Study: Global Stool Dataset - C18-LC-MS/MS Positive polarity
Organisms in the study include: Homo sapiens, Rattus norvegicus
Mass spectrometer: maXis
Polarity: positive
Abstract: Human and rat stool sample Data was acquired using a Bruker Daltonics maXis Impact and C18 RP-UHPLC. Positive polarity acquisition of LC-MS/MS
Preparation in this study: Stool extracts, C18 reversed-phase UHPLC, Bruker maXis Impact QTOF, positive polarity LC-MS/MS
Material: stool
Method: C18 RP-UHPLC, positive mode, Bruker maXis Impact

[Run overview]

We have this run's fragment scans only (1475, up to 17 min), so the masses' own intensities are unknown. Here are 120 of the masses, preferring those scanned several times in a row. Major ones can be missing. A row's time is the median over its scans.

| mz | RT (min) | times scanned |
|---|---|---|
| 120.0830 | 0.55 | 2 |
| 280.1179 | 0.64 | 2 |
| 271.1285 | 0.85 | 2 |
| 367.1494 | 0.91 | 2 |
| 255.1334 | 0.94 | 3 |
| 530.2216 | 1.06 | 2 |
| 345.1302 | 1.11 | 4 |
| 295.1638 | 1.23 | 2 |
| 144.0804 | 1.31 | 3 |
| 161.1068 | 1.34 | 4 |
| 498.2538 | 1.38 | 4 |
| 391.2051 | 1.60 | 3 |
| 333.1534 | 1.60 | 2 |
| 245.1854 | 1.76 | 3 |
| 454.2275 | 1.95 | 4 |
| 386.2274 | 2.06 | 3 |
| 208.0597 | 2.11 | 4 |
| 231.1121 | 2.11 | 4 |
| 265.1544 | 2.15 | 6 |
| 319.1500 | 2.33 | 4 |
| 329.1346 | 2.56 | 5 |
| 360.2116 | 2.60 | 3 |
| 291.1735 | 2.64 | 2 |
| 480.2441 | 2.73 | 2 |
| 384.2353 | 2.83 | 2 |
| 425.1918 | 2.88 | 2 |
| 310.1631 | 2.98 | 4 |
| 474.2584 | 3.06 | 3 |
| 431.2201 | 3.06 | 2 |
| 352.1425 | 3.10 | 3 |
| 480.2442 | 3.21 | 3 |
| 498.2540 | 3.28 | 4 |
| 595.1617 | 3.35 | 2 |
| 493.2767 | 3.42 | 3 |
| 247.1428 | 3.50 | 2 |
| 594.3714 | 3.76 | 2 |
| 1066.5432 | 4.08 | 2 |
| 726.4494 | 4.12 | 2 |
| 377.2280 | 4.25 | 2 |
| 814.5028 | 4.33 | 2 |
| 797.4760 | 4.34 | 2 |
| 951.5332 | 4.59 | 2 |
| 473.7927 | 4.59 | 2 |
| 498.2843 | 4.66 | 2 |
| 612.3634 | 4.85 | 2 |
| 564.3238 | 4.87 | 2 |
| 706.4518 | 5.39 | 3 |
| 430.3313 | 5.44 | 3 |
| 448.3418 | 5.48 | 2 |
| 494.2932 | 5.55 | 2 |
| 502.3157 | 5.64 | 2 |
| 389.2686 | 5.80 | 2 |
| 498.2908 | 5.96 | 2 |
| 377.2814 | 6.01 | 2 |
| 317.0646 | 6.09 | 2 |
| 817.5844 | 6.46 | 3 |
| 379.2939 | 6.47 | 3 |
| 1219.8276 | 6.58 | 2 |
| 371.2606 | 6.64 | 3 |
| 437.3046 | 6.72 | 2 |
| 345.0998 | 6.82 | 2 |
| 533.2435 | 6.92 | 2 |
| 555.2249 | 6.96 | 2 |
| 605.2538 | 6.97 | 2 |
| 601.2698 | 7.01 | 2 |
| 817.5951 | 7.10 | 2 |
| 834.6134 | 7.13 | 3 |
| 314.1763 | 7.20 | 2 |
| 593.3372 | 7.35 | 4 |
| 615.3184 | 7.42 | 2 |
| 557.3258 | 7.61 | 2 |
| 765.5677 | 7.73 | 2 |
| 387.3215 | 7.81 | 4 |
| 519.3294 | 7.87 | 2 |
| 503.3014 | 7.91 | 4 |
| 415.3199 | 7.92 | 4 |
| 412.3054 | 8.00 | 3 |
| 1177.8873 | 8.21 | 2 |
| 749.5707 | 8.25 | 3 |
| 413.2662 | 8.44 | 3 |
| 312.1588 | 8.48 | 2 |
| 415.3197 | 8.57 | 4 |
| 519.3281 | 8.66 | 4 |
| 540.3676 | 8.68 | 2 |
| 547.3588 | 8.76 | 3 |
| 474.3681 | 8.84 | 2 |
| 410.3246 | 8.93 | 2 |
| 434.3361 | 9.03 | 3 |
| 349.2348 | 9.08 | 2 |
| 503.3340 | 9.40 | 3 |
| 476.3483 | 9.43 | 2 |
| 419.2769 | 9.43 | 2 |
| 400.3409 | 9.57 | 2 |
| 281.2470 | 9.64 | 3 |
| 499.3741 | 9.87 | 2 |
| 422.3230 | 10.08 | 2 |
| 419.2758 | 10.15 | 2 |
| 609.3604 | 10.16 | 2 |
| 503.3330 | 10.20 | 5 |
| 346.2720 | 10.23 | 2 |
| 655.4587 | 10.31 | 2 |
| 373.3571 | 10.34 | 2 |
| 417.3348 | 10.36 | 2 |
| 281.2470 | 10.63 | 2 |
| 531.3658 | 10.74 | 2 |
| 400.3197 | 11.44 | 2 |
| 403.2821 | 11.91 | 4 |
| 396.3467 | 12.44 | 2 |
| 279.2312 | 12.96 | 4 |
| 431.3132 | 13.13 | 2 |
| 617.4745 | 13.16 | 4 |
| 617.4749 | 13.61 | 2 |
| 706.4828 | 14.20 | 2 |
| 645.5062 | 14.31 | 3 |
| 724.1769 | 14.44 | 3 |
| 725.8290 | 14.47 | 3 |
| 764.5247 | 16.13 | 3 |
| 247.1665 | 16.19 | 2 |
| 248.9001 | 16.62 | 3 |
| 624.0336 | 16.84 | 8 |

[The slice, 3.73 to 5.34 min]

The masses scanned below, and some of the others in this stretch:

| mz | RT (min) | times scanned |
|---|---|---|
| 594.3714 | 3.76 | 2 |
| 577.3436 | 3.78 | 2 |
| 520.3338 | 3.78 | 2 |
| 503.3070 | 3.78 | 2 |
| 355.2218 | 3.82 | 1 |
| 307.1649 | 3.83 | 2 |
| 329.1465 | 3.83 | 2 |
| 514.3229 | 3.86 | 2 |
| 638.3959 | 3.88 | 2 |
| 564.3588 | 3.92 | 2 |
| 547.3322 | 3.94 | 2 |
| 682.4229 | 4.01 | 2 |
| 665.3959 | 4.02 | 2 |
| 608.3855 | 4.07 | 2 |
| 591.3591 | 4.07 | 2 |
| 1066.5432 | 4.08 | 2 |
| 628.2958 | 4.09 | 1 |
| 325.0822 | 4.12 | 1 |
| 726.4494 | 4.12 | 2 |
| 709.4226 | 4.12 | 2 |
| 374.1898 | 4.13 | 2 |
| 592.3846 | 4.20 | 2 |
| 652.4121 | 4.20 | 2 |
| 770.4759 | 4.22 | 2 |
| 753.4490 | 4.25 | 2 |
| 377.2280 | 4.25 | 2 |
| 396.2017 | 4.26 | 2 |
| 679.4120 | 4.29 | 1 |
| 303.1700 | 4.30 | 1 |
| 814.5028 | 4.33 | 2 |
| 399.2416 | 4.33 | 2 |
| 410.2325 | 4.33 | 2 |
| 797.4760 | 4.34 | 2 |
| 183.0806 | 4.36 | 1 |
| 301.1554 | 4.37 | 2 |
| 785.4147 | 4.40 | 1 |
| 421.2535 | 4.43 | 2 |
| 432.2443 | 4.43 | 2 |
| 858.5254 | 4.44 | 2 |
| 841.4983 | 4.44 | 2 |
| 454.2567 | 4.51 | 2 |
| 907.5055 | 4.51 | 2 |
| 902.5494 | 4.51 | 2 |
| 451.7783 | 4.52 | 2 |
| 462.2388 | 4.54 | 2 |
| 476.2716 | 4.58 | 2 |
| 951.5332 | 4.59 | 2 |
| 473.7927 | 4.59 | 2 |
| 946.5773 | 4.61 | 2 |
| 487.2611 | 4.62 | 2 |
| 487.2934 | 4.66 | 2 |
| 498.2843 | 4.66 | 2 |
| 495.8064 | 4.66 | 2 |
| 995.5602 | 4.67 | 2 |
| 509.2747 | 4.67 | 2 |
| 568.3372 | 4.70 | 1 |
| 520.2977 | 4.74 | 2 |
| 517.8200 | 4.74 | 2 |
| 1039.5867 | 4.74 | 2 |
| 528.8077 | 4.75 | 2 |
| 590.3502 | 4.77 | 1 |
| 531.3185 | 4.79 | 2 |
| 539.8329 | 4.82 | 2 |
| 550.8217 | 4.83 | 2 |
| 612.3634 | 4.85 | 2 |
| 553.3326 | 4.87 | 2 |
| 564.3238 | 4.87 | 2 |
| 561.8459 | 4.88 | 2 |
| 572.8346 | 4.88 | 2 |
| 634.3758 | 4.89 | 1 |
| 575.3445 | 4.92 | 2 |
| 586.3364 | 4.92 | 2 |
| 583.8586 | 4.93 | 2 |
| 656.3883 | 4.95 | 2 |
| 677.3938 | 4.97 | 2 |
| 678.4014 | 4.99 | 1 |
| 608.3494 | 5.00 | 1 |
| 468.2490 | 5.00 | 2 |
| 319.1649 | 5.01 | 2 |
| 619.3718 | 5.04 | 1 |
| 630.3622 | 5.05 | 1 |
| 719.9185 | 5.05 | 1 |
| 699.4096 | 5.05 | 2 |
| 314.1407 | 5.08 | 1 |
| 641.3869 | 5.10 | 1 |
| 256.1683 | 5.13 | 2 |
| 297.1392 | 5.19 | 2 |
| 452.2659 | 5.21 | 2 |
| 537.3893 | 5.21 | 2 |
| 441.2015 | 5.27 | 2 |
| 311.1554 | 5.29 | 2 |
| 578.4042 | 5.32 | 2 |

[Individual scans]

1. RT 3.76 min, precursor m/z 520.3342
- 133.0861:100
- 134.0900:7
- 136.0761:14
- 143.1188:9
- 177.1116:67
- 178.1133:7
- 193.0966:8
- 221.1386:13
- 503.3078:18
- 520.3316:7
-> Likely undecaethylene glycol, OCCOCCOCCOCCOCCOCCOCCOCCOCCOCCOCCO (C22H46O12, [M+NH4]+). (p = 0.80).
Peaks:
  133.0861 = C6H13O3+ (*CCOCCOCCO)
  177.1116 = C8H17O4+ (*CCOCCOCCOCCO)
  221.1386 = C10H21O5+ (*CCOCCOCCOCCOCCO)
  503.3078 = C22H47O12+ (NH3 lost)
  520.3316 = C22H50NO12+ (precursor)
Candidates for C22H46O12 [M+NH4]+, with the chance of each:
  undecaethylene glycol, OCCOCCOCCOCCOCCOCCOCCOCCOCCOCCOCCO 0.80
  other 0.20

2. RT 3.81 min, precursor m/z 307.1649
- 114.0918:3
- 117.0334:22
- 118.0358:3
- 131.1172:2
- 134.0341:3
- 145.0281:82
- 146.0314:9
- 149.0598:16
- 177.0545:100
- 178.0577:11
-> Level 2: N-(4-acetamidobutyl)-3-(4-hydroxy-3-methoxyphenyl)prop-2-enamide | C16H22N2O4 | [M+H]+ | COc1cc(C=CC(=O)NCCCCNC(C)=O)ccc1O.
Peaks:
  114.0918 = C6H12NO+ (*CCCCNC(C)=O)
  117.0334 = C8H5O+
  131.1172 = C6H15N2O+ (*NCCCCNC(C)=O)
  145.0281 = C9H5O2+
  149.0598 = C9H9O2+ (*C=Cc1ccc(O)c(OC)c1)
  177.0545 = C10H9O3+ feruloyl acylium

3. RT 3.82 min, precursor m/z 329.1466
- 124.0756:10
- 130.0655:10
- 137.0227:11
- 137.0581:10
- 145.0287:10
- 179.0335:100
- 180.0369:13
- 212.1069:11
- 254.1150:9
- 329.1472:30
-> Elutes with scan 2, and the two masses fit one molecule, C16H22N2O4, as [M+H]+ there and [M+Na]+ here. Without that clue: Likely COc1cc(C=CC(=O)NCCCCNC(C)=O)ccc1O (C16H22N2O4, [M+Na]+). (p = 0.83). Class: Cinnamic acids and derivatives. Another ion of the same compound would help confirm this.
Peaks:
  124.0756 = C7H10NO+
  130.0655 = C9H8N+
  137.0227 = C7H5O3+
  145.0287 = C9H5O2+
  179.0335 = C9H7O4+
  212.1069 = C14H14NO+
  254.1150 = C14H17NNaO2+ (C2H5NO2 lost)
  329.1472 = C16H22N2NaO4+ (precursor)

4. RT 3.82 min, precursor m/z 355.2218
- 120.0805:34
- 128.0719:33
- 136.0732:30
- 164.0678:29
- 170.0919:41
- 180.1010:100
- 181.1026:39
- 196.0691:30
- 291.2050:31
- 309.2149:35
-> Losses from the precursor: CH2O2 to 309.2149, CH2O2 + H2O to 291.2050. Tentative formulas, best first: C18H31N2O5+ 0.54. Top candidate: [M+H]+ of C18H30N2O5. Assuming C18H31N2O5+: fragment formulas: 309.2149 C17H29N2O3+, 291.2050 C17H27N2O2+, 180.1010 C10H14NO2+, 128.0719 C6H10NO2+, 120.0805 C8H10N+.

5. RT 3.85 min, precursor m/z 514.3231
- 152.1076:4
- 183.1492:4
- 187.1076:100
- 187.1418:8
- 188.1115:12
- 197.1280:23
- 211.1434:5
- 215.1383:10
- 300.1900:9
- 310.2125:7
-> Ion C24H44N5O7+, likely [M+H]+ of C24H43N5O7; structure open. (p = 0.76).
Peaks:
  183.1492 = C10H19N2O+
  187.1076 = C8H15N2O3+
  197.1280 = C10H17N2O2+
  211.1434 = C11H19N2O2+
  215.1383 = C10H19N2O3+

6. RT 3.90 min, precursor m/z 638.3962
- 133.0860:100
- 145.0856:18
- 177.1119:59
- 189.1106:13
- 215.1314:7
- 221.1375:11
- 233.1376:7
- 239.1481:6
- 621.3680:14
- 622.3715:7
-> Ion C27H60NO15+, likely [M+NH4]+ of C27H56O15; structure open. (p = 0.85).
Peaks:
  133.0860 = C6H13O3+
  145.0856 = C7H13O3+
  177.1119 = C8H17O4+
  189.1106 = C9H17O4+
  221.1375 = C10H21O5+
  233.1376 = C11H21O5+
  239.1481 = C10H23O6+
  621.3680 = C27H57O15+ (NH3 lost)
Candidates for C27H56O15 [M+NH4]+, with the chance of each:
  OCCOCCOCCOCCOCCOCCOCC(O)COCCOCCOCCOCCOCCOCCO (in silico) 0.15
  COC(O)COCCOCCOCCOCCOCCOCCOCCOCCOCCOCCOCCOCCO 0.03
  other 0.82

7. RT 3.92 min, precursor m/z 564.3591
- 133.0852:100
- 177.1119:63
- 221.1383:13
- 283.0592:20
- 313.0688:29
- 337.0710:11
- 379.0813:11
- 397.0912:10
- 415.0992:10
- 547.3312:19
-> Likely dodecaethylene glycol, OCCOCCOCCOCCOCCOCCOCCOCCOCCOCCOCCOCCO (C24H50O13, [M+NH4]+). (p = 0.81).
Peaks:
  133.0852 = C6H13O3+ (*CCOCCOCCO)
  177.1119 = C8H17O4+ (*CCOCCOCCOCCO)
  221.1383 = C10H21O5+ (*CCOCCOCCOCCOCCO)
  547.3312 = C24H51O13+ (NH3 lost)
Candidates for C24H50O13 [M+NH4]+, with the chance of each:
  dodecaethylene glycol, OCCOCCOCCOCCOCCOCCOCCOCCOCCOCCOCCOCCO 0.81
  other 0.19

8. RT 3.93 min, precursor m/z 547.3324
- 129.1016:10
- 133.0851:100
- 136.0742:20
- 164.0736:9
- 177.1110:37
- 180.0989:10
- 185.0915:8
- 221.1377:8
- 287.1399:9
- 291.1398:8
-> Elutes with scan 7, and together they fit one molecule, C24H50O13, as [M+NH4]+ there and [M+H]+ here. Likely dodecaethylene glycol, OCCOCCOCCOCCOCCOCCOCCOCCOCCOCCOCCOCCO (C24H50O13, [M+H]+). (p = 0.81).
Peaks:
  133.0851 = C6H13O3+ (*CCOCCOCCO)
  177.1110 = C8H17O4+ (*CCOCCOCCOCCO)
  221.1377 = C10H21O5+ (*CCOCCOCCOCCOCCO)
  287.1399 = C21H19O+
  291.1398 = C20H19O2+
Candidates for C24H50O13 [M+H]+, with the chance of each:
  dodecaethylene glycol, OCCOCCOCCOCCOCCOCCOCCOCCOCCOCCOCCOCCO 0.81
  other 0.19

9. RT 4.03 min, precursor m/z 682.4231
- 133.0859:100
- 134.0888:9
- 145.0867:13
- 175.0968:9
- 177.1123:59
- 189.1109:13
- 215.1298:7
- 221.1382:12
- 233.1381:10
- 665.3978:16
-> Ion C29H64NO16+, likely [M+NH4]+ of C29H60O16; structure open. (p = 0.78).
Peaks:
  133.0859 = C6H13O3+
  145.0867 = C7H13O3+
  175.0968 = C8H15O4+
  177.1123 = C8H17O4+
  189.1109 = C9H17O4+
  221.1382 = C10H21O5+
  233.1381 = C11H21O5+
  665.3978 = C29H61O16+ (NH3 lost)
Candidates for C29H60O16 [M+NH4]+, with the chance of each:
  OCCOCCOCCOCCOCCOCCOCCOCC(O)COCCOCCOCCOCCOCCOCCO (in silico) 0.12
  COC(O)COCCOCCOCCOCCOCCOCCOCCOCCOCCOCCOCCOCCOCCO 0.05
  OCCOCCOCCOCCOCCOCCOCC(O)CC(O)COCCOCCOCCOCCOCCOCCO (in silico) 0.04
  other 0.79

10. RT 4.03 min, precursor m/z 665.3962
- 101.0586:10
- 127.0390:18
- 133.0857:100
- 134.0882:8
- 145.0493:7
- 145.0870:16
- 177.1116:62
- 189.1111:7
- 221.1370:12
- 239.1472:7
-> Elutes with scan 9, and together they fit one molecule, C29H60O16, as [M+NH4]+ there and [M+H]+ here. So this ion is probably C29H61O16+.
Peaks:
  101.0586 = C5H9O2+
  127.0390 = C6H7O3+
  133.0857 = C6H13O3+
  145.0493 = C6H9O4+
  145.0870 = C7H13O3+
  177.1116 = C8H17O4+
  189.1111 = C9H17O4+
  221.1370 = C10H21O5+
  239.1472 = C10H23O6+

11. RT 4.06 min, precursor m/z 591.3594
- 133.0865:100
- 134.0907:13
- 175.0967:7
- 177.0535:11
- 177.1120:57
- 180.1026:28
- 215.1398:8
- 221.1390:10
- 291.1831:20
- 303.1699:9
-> Likely HO-PEG13-OH, OCCOCCOCCOCCOCCOCCOCCOCCOCCOCCOCCOCCOCCO (C26H54O14, [M+H]+). (p = 0.85).
Peaks:
  133.0865 = C6H13O3+ (*CCOCCOCCO)
  175.0967 = C8H15O4+
  177.0535 = C10H9O3+
  177.1120 = C8H17O4+ (*CCOCCOCCOCCO)
  221.1390 = C10H21O5+ (*CCOCCOCCOCCOCCO)
  291.1831 = C14H27O6+
Candidates for C26H54O14 [M+H]+, with the chance of each:
  HO-PEG13-OH, OCCOCCOCCOCCOCCOCCOCCOCCOCCOCCOCCOCCOCCO 0.85
  other 0.15

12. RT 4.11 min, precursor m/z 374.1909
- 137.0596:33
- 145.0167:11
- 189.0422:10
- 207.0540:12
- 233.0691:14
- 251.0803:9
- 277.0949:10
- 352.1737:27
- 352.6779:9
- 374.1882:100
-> Tentative composition C20H25FN3O3+. This scan alone may not settle the call. (p = 0.72).
Peaks:
  207.0540 = C10H8FN2O2+
  233.0691 = C12H10FN2O2+
  251.0803 = C12H12FN2O3+
  277.0949 = C14H14FN2O3+ (C6H11N lost)
  374.1882 = C20H25FN3O3+ (precursor)
Candidates for C20H24FN3O3 [M+H]+, with the chance of each:
  Ondelopran, NC(=O)c1ccc(Oc2ccc(CNCCC3CCOCC3)cc2F)nc1 0.30
  other 0.70

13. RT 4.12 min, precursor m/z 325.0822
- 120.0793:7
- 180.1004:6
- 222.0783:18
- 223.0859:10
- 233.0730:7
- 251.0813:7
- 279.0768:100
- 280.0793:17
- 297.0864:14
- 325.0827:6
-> Ion C17H13N2O5+, likely [M+H]+ of C17H12N2O5; structure open. (p = 0.93).
Peaks:
  223.0859 = C14H11N2O+
  233.0730 = C15H9N2O+ (C2H4O4 lost)
  251.0813 = C15H11N2O2+ (C2H2O3 lost)
  279.0768 = C16H11N2O3+ (CH2O2 lost)
  297.0864 = C16H13N2O4+ (CO lost)
  325.0827 = C17H13N2O5+ (precursor)
Candidates for C17H12N2O5 [M+H]+, with the chance of each:
  O=C(O)c1cc2c([nH]c3ccc(O)cc32)c(-c2ccc(CO)o2)n1 (in silico) 0.12
  other 0.88

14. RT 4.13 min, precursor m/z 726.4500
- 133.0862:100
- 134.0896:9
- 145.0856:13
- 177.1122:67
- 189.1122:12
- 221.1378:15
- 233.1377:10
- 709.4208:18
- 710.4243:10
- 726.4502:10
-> Ion C31H68NO17+, likely [M+NH4]+ of C31H64O17; structure open. (p = 0.77).
Peaks:
  133.0862 = C6H13O3+
  145.0856 = C7H13O3+
  177.1122 = C8H17O4+
  189.1122 = C9H17O4+
  221.1378 = C10H21O5+
  233.1377 = C11H21O5+
  709.4208 = C31H65O17+ (NH3 lost)
  726.4502 = C31H68NO17+ (precursor)
Candidates for C31H64O17 [M+NH4]+, with the chance of each:
  OCCOCCOCCOCCOCCOCCOCCOCC(O)COCCOCCOCCOCCOCCOCCOCCO (in silico) 0.10
  other 0.90

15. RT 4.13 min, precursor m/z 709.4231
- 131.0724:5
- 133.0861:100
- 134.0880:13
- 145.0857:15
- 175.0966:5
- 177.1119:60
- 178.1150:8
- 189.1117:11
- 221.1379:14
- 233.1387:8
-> Elutes with scan 14, and together they fit one molecule, C31H64O17, as [M+NH4]+ there and [M+H]+ here. That would make the ion C31H65O17+.
Peaks:
  133.0861 = C6H13O3+
  145.0857 = C7H13O3+
  175.0966 = C8H15O4+
  177.1119 = C8H17O4+
  189.1117 = C9H17O4+
  221.1379 = C10H21O5+
  233.1387 = C11H21O5+

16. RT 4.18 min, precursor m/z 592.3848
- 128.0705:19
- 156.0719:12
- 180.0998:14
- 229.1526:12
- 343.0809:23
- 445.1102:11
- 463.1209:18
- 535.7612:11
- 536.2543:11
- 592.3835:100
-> Tentative composition C33H54NO8+. Another ion of the same compound would help confirm this.

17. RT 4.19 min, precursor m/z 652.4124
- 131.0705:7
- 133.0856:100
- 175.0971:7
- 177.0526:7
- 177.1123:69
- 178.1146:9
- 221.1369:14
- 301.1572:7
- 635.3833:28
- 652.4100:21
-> Likely HO-PEG14-OH, OCCOCCOCCOCCOCCOCCOCCOCCOCCOCCOCCOCCOCCOCCO (C28H58O15, [M+NH4]+). (p = 0.82).
Peaks:
  131.0705 = C6H11O3+
  133.0856 = C6H13O3+ (*CCOCCOCCO)
  175.0971 = C8H15O4+
  177.0526 = C10H9O3+
  177.1123 = C8H17O4+ (*CCOCCOCCOCCO)
  221.1369 = C10H21O5+ (*CCOCCOCCOCCOCCO)
  301.1572 = C22H21O+
  635.3833 = C28H59O15+ (NH3 lost)
  652.4100 = C28H62NO15+ (precursor)
Candidates for C28H58O15 [M+NH4]+, with the chance of each:
  HO-PEG14-OH, OCCOCCOCCOCCOCCOCCOCCOCCOCCOCCOCCOCCOCCOCCO 0.82
  other 0.18

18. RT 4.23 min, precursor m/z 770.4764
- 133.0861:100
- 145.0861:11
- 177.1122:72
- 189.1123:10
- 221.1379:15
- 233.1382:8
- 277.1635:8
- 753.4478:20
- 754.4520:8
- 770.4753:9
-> Tentative composition C33H72NO18+. (p = 0.65).
Peaks:
  133.0861 = C6H13O3+
  145.0861 = C7H13O3+
  177.1122 = C8H17O4+
  189.1123 = C9H17O4+
  221.1379 = C10H21O5+
  233.1382 = C11H21O5+
  277.1635 = C13H25O6+
  753.4478 = C33H69O18+ (NH3 lost)
  770.4753 = C33H72NO18+ (precursor)

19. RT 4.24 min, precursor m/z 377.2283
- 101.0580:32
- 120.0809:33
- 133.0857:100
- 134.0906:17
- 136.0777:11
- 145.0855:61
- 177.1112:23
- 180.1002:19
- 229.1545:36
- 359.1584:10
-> No annotation.

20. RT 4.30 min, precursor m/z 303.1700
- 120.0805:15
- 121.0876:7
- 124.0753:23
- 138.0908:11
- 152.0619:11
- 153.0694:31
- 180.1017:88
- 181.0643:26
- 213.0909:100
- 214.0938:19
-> Tentative composition C17H23N2O3+. This scan alone may not settle the call. (p = 0.80).
Peaks:
  120.0805 = C8H10N+
  124.0753 = C7H10NO+
  138.0908 = C8H12NO+
  153.0694 = C12H9+
  180.1017 = C10H14NO2+
  213.0909 = C14H13O2+ (C3H10N2O lost)

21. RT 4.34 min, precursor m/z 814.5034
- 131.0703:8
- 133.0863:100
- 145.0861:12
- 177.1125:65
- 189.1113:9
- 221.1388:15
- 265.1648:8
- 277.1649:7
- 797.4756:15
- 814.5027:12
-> Tentative composition C35H76NO19+. (p = 0.65).
Peaks:
  131.0703 = C6H11O3+
  133.0863 = C6H13O3+
  145.0861 = C7H13O3+
  177.1125 = C8H17O4+
  189.1113 = C9H17O4+
  221.1388 = C10H21O5+
  265.1648 = C12H25O6+
  277.1649 = C13H25O6+
  797.4756 = C35H73O19+ (NH3 lost)
  814.5027 = C35H76NO19+ (precursor)

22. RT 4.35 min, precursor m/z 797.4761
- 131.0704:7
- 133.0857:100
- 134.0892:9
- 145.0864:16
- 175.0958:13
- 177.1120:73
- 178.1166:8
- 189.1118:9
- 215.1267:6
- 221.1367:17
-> Tentative composition C35H73O19+. (p = 0.61).
Peaks:
  131.0704 = C6H11O3+
  133.0857 = C6H13O3+
  145.0864 = C7H13O3+
  175.0958 = C8H15O4+
  177.1120 = C8H17O4+
  189.1118 = C9H17O4+
  215.1267 = C11H19O4+
  221.1367 = C10H21O5+

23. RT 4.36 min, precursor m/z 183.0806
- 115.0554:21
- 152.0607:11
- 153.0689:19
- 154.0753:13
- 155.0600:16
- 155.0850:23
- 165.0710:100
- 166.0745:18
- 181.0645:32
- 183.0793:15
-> Ion C13H11O+, likely [M+H]+ of C13H10O; structure open. (p = 0.90).
Peaks:
  115.0554 = C9H7+ (C4H4O lost)
  153.0689 = C12H9+ (CH2O lost)
  155.0850 = C12H11+ (CO lost)
  165.0710 = C13H9+ (H2O lost)
  183.0793 = C13H11O+ (precursor)
Candidates for C13H10O [M+H]+, with the chance of each:
  Xanthene, c1ccc2c(c1)Cc1ccccc1O2 0.33
  4aH-xanthene, C1=CC2=Cc3ccccc3OC2C=C1 0.16
  Fluorenol, OC1c2ccccc2-c2ccccc21 0.10
  other 0.41

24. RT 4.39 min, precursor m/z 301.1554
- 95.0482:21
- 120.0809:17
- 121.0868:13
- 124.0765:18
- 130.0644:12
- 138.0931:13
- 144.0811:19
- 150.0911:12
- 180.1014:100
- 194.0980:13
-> Tentative composition C15H22N2NaO3+. This scan alone may not settle the call. (p = 0.61).
Peaks:
  120.0809 = C8H10N+
  121.0868 = C5H13O3+
  124.0765 = C7H10NO+
  130.0644 = C9H8N+
  144.0811 = C10H10N+
  150.0911 = C9H12NO+
  180.1014 = C10H14NO2+
  194.0980 = C14H12N+

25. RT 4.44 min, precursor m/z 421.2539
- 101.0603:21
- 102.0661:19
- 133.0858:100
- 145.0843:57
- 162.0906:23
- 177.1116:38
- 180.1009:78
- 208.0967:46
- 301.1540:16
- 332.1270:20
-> Tentative formulas, best first: C19H37N2O8+ 0.09.

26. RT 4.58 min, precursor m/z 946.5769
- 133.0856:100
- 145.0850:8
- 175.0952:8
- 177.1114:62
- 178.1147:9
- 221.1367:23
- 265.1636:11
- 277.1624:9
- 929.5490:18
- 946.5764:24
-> Tentative composition C41H88NO22+. (p = 0.70).
Peaks:
  133.0856 = C6H13O3+
  145.0850 = C7H13O3+
  175.0952 = C8H15O4+
  177.1114 = C8H17O4+
  221.1367 = C10H21O5+
  265.1636 = C12H25O6+
  277.1624 = C13H25O6+
  929.5490 = C41H85O22+ (NH3 lost)
  946.5764 = C41H88NO22+ (precursor)
Candidates for C41H84O22 [M+NH4]+, with the chance of each:
  OCCOCCOCCOCCOCCOCCOCCOCCOCCOCCOCOCCOCCOCCOCCOCCOCCOCCOCCOCCOCCO 0.17
  other 0.83

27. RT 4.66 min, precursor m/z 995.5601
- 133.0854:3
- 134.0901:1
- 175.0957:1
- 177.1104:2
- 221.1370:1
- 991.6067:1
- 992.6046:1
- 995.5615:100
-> Tentative composition C52H83O18+. (p = 0.50).
Peaks:
  133.0854 = C6H13O3+
  175.0957 = C8H15O4+
  177.1104 = C8H17O4+
  221.1370 = C10H21O5+
  995.5615 = C52H83O18+ (precursor)
Candidates for C52H82O18 [M+H]+, with the chance of each:
  c1ccc(COCCOCCOCCOCCOCCOCCOCCOCCOc2ccccc2OCCOCCOCCOCCOCCOCCOCCOCCOCc2ccccc2)cc1 0.10
  other 0.90

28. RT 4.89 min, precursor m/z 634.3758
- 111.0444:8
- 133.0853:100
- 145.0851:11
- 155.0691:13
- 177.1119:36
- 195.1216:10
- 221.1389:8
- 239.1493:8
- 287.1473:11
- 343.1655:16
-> Tentative formulas, best first: C38H52NO7+ 0.12.

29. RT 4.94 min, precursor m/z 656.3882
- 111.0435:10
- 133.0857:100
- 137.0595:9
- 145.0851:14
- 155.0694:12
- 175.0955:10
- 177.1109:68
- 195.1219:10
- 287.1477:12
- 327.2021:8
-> Tentative formulas, best first: C30H58NO14+ 0.17.

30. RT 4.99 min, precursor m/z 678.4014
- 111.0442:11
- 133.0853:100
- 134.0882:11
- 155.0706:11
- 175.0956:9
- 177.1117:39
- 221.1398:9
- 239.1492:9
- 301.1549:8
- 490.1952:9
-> Tentative formulas, best first: C40H56NO8+ 0.10.

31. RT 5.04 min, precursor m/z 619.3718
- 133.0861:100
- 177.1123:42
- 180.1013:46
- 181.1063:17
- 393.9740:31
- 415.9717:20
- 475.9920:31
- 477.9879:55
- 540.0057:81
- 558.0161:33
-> Tentative composition C31H49N6O7+. What was isolated is the M+2 isotope of that ion.

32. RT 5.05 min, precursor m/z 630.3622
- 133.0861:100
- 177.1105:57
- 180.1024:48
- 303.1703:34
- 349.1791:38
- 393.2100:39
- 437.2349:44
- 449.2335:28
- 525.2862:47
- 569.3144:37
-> Tentative formulas, best first: C35H52NO9+ 0.12; C33H53NNaO9+ 0.10.

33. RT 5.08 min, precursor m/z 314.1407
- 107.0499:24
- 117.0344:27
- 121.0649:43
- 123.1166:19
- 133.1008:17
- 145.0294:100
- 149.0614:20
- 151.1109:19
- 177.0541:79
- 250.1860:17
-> [M+H]+ of C18H19NO4: feruloyltyramine, COc1cc(C=CC(=O)NCCc2ccc(O)cc2)ccc1O, or an isomer much like it. (p = 0.94).
Peaks:
  107.0499 = C7H7O+
  117.0344 = C8H5O+
  121.0649 = C8H9O+
  123.1166 = C9H15+
  133.1008 = C10H13+
  145.0294 = C9H5O2+
  151.1109 = C10H15O+
  177.0541 = C10H9O3+
Candidates for C18H19NO4 [M+H]+, with the chance of each:
  feruloyltyramine, COc1cc(C=CC(=O)NCCc2ccc(O)cc2)ccc1O 0.38
  COc1cc(C=CC(=O)NCCc2cccc(O)c2)ccc1O 0.22
  COc1ccc(C=CC(=O)NCCc2ccc(O)cc2)cc1O 0.20
  COc1cc(C=CC(=O)NCCc2ccccc2O)ccc1O 0.04
  other 0.16

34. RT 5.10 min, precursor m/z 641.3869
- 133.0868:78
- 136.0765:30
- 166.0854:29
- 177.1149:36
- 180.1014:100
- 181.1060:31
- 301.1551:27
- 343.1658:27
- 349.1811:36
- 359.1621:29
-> Unknown.

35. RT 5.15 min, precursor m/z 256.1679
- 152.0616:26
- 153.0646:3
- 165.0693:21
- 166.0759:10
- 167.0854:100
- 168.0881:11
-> Ion formula C17H22NO+; adduct and structure open. (p = 1.00). Class: Benzene and substituted derivatives.
Peaks:
  167.0854 = C13H11+ (C4H11NO lost)

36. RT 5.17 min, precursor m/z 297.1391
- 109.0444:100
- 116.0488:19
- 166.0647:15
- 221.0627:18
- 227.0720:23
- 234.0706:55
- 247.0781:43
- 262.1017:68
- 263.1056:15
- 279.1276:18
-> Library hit: Didesmethyl-citalopram; C18H17FN2O; [M+H]+; c1(C2(CCCN)OCc3cc(C#N)ccc32)ccc(F)cc1.
Peaks:
  109.0444 = C7H6F+ fluorobenzyl
  234.0706 = C16H9FN+
  262.1017 = C18H13FN+ (H2O + NH3 lost)
  279.1276 = C18H16FN2+ (H2O lost)

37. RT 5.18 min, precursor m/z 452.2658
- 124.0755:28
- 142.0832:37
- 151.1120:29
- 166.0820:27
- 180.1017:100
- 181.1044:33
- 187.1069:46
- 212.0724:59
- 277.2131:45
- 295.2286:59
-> No confident match or formula.

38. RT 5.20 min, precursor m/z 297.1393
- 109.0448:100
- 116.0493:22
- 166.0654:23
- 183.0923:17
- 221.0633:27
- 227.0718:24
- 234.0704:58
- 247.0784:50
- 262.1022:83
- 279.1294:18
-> Didesmethyl-citalopram, C18H17FN2O, [M+H]+, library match (level 2). SMILES N#Cc1ccc2c(c1)COC2(CCCN)c1ccc(F)cc1.
Peaks:
  109.0448 = C7H6F+ fluorobenzyl
  234.0704 = C16H9FN+
  262.1022 = C18H13FN+ (H2O + NH3 lost)
  279.1294 = C18H16FN2+ (H2O lost)

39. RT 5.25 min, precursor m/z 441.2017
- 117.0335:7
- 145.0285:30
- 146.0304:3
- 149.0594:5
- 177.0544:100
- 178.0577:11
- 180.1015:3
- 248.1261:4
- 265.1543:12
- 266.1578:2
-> [M+H]+ of C24H28N2O6. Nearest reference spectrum Diferuloyl putrescine, COc1cc(C=CC(=O)NCCCCNC(=O)C=Cc2ccc(O)c(OC)c2)ccc1O; the fit is partial, so an isomer is as likely.
Peaks:
  117.0335 = C8H5O+
  145.0285 = C9H5O2+
  149.0594 = C9H9O2+
  177.0544 = C10H9O3+
  248.1261 = C14H18NO3+
  265.1543 = C14H21N2O3+

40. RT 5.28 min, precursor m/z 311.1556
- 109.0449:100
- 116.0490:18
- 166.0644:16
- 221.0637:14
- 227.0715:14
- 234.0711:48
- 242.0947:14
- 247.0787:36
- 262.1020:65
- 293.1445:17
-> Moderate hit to N-desmethyl-citalopram, CNCCCC1(c2ccc(F)cc2)OCc2cc(C#N)ccc21; C19H19FN2O as [M+H]+. The formula is firmer than the structure.
Peaks:
  109.0449 = C7H6F+
  234.0711 = C16H9FN+
  242.0947 = C15H13FNO+ (C4H7N lost)
  262.1020 = C18H13FN+
  293.1445 = C19H18FN2+ (H2O lost)

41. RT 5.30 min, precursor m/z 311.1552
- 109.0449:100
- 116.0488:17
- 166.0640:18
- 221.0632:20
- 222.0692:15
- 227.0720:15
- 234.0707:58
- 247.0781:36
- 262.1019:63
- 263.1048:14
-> C19H19FN2O, [M+H]+: N-desmethyl-citalopram or an isomer (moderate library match). CNCCCC1(c2ccc(F)cc2)OCc2cc(C#N)ccc21.
Peaks:
  109.0449 = C7H6F+
  166.0640 = C12H8N+
  222.0692 = C15H9FN+ (C4H11NO lost)
  234.0707 = C16H9FN+
  262.1019 = C18H13FN+

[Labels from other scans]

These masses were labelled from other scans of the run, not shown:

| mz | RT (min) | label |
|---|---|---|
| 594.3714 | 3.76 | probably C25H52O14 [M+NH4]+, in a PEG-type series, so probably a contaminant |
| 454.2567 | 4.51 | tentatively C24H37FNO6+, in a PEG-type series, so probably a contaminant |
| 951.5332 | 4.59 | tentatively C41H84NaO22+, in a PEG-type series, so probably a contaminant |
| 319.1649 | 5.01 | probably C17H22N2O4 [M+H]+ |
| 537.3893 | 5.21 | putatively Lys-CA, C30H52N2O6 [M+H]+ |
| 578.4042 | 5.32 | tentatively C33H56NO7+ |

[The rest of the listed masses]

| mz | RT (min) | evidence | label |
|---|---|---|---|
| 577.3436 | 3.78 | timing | probably [M+H]+ of the molecule that gives 594.3714 (C25H52O14), in a PEG-type series, so probably a contaminant |
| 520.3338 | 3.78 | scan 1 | likely undecaethylene glycol, C22H46O12 [M+NH4]+, usually a lab contaminant |
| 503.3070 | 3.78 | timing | probably [M+H]+ of the molecule that gives 520.3338 (likely undecaethylene glycol), usually a lab contaminant |
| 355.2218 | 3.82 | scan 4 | no label |
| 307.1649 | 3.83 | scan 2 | putatively N-(4-acetamidobutyl)-3-(4-hydroxy-3-methoxyphenyl)prop-2-enamide, C16H22N2O4 [M+H]+ |
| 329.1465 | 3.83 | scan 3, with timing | likely COc1cc(C=CC(=O)NCCCCNC(C)=O)ccc1O, C16H22N2O4 [M+Na]+, though it may just be [M+Na]+ of the molecule that gives 307.1649 (C16H22N2O4) |
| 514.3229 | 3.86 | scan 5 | probably C24H43N5O7 [M+H]+ |
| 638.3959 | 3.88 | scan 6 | probably C27H56O15 [M+NH4]+, in a PEG-type series, so probably a contaminant |
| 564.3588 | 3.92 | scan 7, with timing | probably [M+NH4]+ of the molecule that gives 547.3322 (likely dodecaethylene glycol), usually a lab contaminant |
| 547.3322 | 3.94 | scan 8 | likely dodecaethylene glycol, C24H50O13 [M+H]+, usually a lab contaminant |
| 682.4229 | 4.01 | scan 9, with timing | probably [M+NH4]+ of the molecule that gives 665.3959 (C29H60O16), in a PEG-type series, so probably a contaminant |
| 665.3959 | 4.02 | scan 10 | probably C29H60O16 [M+H]+, in a PEG-type series, so probably a contaminant |
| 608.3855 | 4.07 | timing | probably [M+NH4]+ of the molecule that gives 591.3591 (likely HO-PEG13-OH), usually a lab contaminant |
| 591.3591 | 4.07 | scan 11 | likely HO-PEG13-OH, C26H54O14 [M+H]+, usually a lab contaminant |
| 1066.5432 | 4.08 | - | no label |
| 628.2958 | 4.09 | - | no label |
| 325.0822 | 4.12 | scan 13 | probably C17H12N2O5 [M+H]+ |
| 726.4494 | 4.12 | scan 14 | probably C31H64O17 [M+NH4]+, in a PEG-type series, so probably a contaminant |
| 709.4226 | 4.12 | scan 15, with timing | probably [M+H]+ of the molecule that gives 726.4494 (C31H64O17), in a PEG-type series, so probably a contaminant |
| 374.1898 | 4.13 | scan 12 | tentatively C20H25FN3O3+ |
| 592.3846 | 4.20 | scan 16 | tentatively C33H54NO8+ |
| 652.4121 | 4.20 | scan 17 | likely HO-PEG14-OH, C28H58O15 [M+NH4]+, usually a lab contaminant |
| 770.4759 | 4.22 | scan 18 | tentatively C33H72NO18+, in a PEG-type series, so probably a contaminant |
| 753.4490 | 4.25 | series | probably a PEG-type polymer or detergent, in a series 44.026 Da apart in neutral mass |
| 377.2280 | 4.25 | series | probably a PEG-type polymer or detergent, in a series 44.026 Da apart in neutral mass |
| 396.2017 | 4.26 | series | probably a PEG-type polymer or detergent, in a series 44.026 Da apart in neutral mass |
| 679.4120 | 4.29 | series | probably a PEG-type polymer or detergent, in a series 44.026 Da apart in neutral mass |
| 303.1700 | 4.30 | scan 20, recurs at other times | tentatively C17H23N2O3+ (perhaps background, or a peak's tail) |
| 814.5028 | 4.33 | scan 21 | tentatively C35H76NO19+, in a PEG-type series, so probably a contaminant |
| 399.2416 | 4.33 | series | probably a PEG-type polymer or detergent, in a series 44.026 Da apart in neutral mass |
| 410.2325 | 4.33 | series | probably a PEG-type polymer or detergent, in a series 44.026 Da apart in neutral mass |
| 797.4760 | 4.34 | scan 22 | tentatively C35H73O19+, in a PEG-type series, so probably a contaminant |
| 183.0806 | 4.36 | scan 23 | probably C13H10O [M+H]+ |
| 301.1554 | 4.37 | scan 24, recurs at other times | tentatively C15H22N2NaO3+ (perhaps background, or a peak's tail) |
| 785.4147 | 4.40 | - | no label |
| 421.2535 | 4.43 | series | probably a PEG-type polymer or detergent, in a series 44.026 Da apart in neutral mass |
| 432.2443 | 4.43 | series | probably a PEG-type polymer or detergent, in a series 44.026 Da apart in neutral mass |
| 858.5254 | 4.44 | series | probably a PEG-type polymer or detergent, in a series 44.026 Da apart in neutral mass |
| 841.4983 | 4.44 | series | probably a PEG-type polymer or detergent, in a series 44.026 Da apart in neutral mass |
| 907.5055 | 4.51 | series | probably a PEG-type polymer or detergent, in a series 44.026 Da apart in neutral mass |
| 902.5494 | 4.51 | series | probably a PEG-type polymer or detergent, in a series 44.026 Da apart in neutral mass |
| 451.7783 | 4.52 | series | probably a PEG-type polymer or detergent, in a series 44.026 Da apart in neutral mass |
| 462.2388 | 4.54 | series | probably a PEG-type polymer or detergent, in a series 44.026 Da apart in neutral mass |
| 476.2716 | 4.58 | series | probably a PEG-type polymer or detergent, in a series 44.026 Da apart in neutral mass |
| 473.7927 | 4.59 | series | probably a PEG-type polymer or detergent, in a series 44.026 Da apart in neutral mass |
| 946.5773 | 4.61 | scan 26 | tentatively C41H88NO22+, in a PEG-type series, so probably a contaminant |
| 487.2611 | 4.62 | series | probably a PEG-type polymer or detergent, in a series 44.026 Da apart in neutral mass |
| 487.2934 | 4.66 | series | probably a PEG-type polymer or detergent, in a series 44.026 Da apart in neutral mass |
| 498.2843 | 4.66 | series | probably a PEG-type polymer or detergent, in a series 44.026 Da apart in neutral mass |
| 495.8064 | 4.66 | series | probably a PEG-type polymer or detergent, in a series 44.026 Da apart in neutral mass |
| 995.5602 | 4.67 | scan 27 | tentatively C52H83O18+, in a PEG-type series, so probably a contaminant |
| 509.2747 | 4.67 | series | probably a PEG-type polymer or detergent, in a series 44.026 Da apart in neutral mass |
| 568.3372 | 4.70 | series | probably a PEG-type polymer or detergent, in a series 44.026 Da apart in neutral mass |
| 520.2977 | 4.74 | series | probably a PEG-type polymer or detergent, in a series 44.026 Da apart in neutral mass |
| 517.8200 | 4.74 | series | probably a PEG-type polymer or detergent, in a series 44.026 Da apart in neutral mass |
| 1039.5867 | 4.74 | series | probably a PEG-type polymer or detergent, in a series 44.026 Da apart in neutral mass |
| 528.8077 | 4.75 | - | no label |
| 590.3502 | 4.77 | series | probably a PEG-type polymer or detergent, in a series 44.026 Da apart in neutral mass |
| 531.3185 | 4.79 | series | probably a PEG-type polymer or detergent, in a series 44.026 Da apart in neutral mass |
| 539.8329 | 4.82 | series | probably a PEG-type polymer or detergent, in a series 44.026 Da apart in neutral mass |
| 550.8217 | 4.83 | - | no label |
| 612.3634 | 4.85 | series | probably a PEG-type polymer or detergent, in a series 44.026 Da apart in neutral mass |
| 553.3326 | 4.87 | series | probably a PEG-type polymer or detergent, in a series 44.026 Da apart in neutral mass |
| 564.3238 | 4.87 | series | probably a PEG-type polymer or detergent, in a series 44.026 Da apart in neutral mass |
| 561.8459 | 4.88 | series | probably a PEG-type polymer or detergent, in a series 44.026 Da apart in neutral mass |
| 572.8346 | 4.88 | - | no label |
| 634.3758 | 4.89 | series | probably a PEG-type polymer or detergent, in a series 44.026 Da apart in neutral mass |
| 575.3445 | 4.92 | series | probably a PEG-type polymer or detergent, in a series 44.026 Da apart in neutral mass |
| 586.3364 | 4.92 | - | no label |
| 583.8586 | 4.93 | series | probably a PEG-type polymer or detergent, in a series 44.026 Da apart in neutral mass |
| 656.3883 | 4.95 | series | probably a PEG-type polymer or detergent, in a series 44.026 Da apart in neutral mass |
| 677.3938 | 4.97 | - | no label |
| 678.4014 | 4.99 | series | probably a PEG-type polymer or detergent, in a series 44.026 Da apart in neutral mass |
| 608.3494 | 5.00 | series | probably a PEG-type polymer or detergent, in a series 44.026 Da apart in neutral mass |
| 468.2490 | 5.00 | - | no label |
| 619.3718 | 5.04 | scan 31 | perhaps an isotope peak of C31H49N6O7+, in a PEG-type series, so probably a contaminant |
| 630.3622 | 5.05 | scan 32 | no label |
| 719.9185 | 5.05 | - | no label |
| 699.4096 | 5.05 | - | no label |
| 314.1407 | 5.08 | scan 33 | feruloyltyramine or an isomer, C18H19NO4 [M+H]+ |
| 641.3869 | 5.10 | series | probably a PEG-type polymer or detergent, in a series 44.026 Da apart in neutral mass |
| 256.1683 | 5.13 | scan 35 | C17H22NO+ |
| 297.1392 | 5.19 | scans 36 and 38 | putatively Didesmethyl-citalopram, C18H17FN2O [M+H]+ |
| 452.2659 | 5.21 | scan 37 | no label |
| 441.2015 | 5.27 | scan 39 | tentatively Diferuloyl putrescine or an isomer, C24H28N2O6 [M+H]+ |
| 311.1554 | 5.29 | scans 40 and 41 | tentatively N-desmethyl-citalopram or an isomer, C19H19FN2O [M+H]+ |

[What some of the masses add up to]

- At 3.76 min, 2 masses probably come from one molecule, C25H52O14, in a PEG-type series, so probably a contaminant: 594.3714 [M+NH4]+ and 577.3436 [M+H]+.
- At 3.78 min, 2 masses probably come from one molecule, likely undecaethylene glycol (C22H46O12), usually a lab contaminant: 520.3338 [M+NH4]+ and 503.3070 [M+H]+.
- At 3.94 min, 2 masses probably come from one molecule, likely dodecaethylene glycol (C24H50O13), usually a lab contaminant: 547.3322 [M+H]+ and 564.3588 [M+NH4]+.
- At 4.02 min, 2 masses probably come from one molecule, C29H60O16, in a PEG-type series, so probably a contaminant: 665.3959 [M+H]+ and 682.4229 [M+NH4]+.
- At 4.07 min, 2 masses probably come from one molecule, likely HO-PEG13-OH (C26H54O14), usually a lab contaminant: 591.3591 [M+H]+ and 608.3855 [M+NH4]+.
- At 4.12 min, 2 masses probably come from one molecule, C31H64O17, in a PEG-type series, so probably a contaminant: 726.4494 [M+NH4]+ and 709.4226 [M+H]+.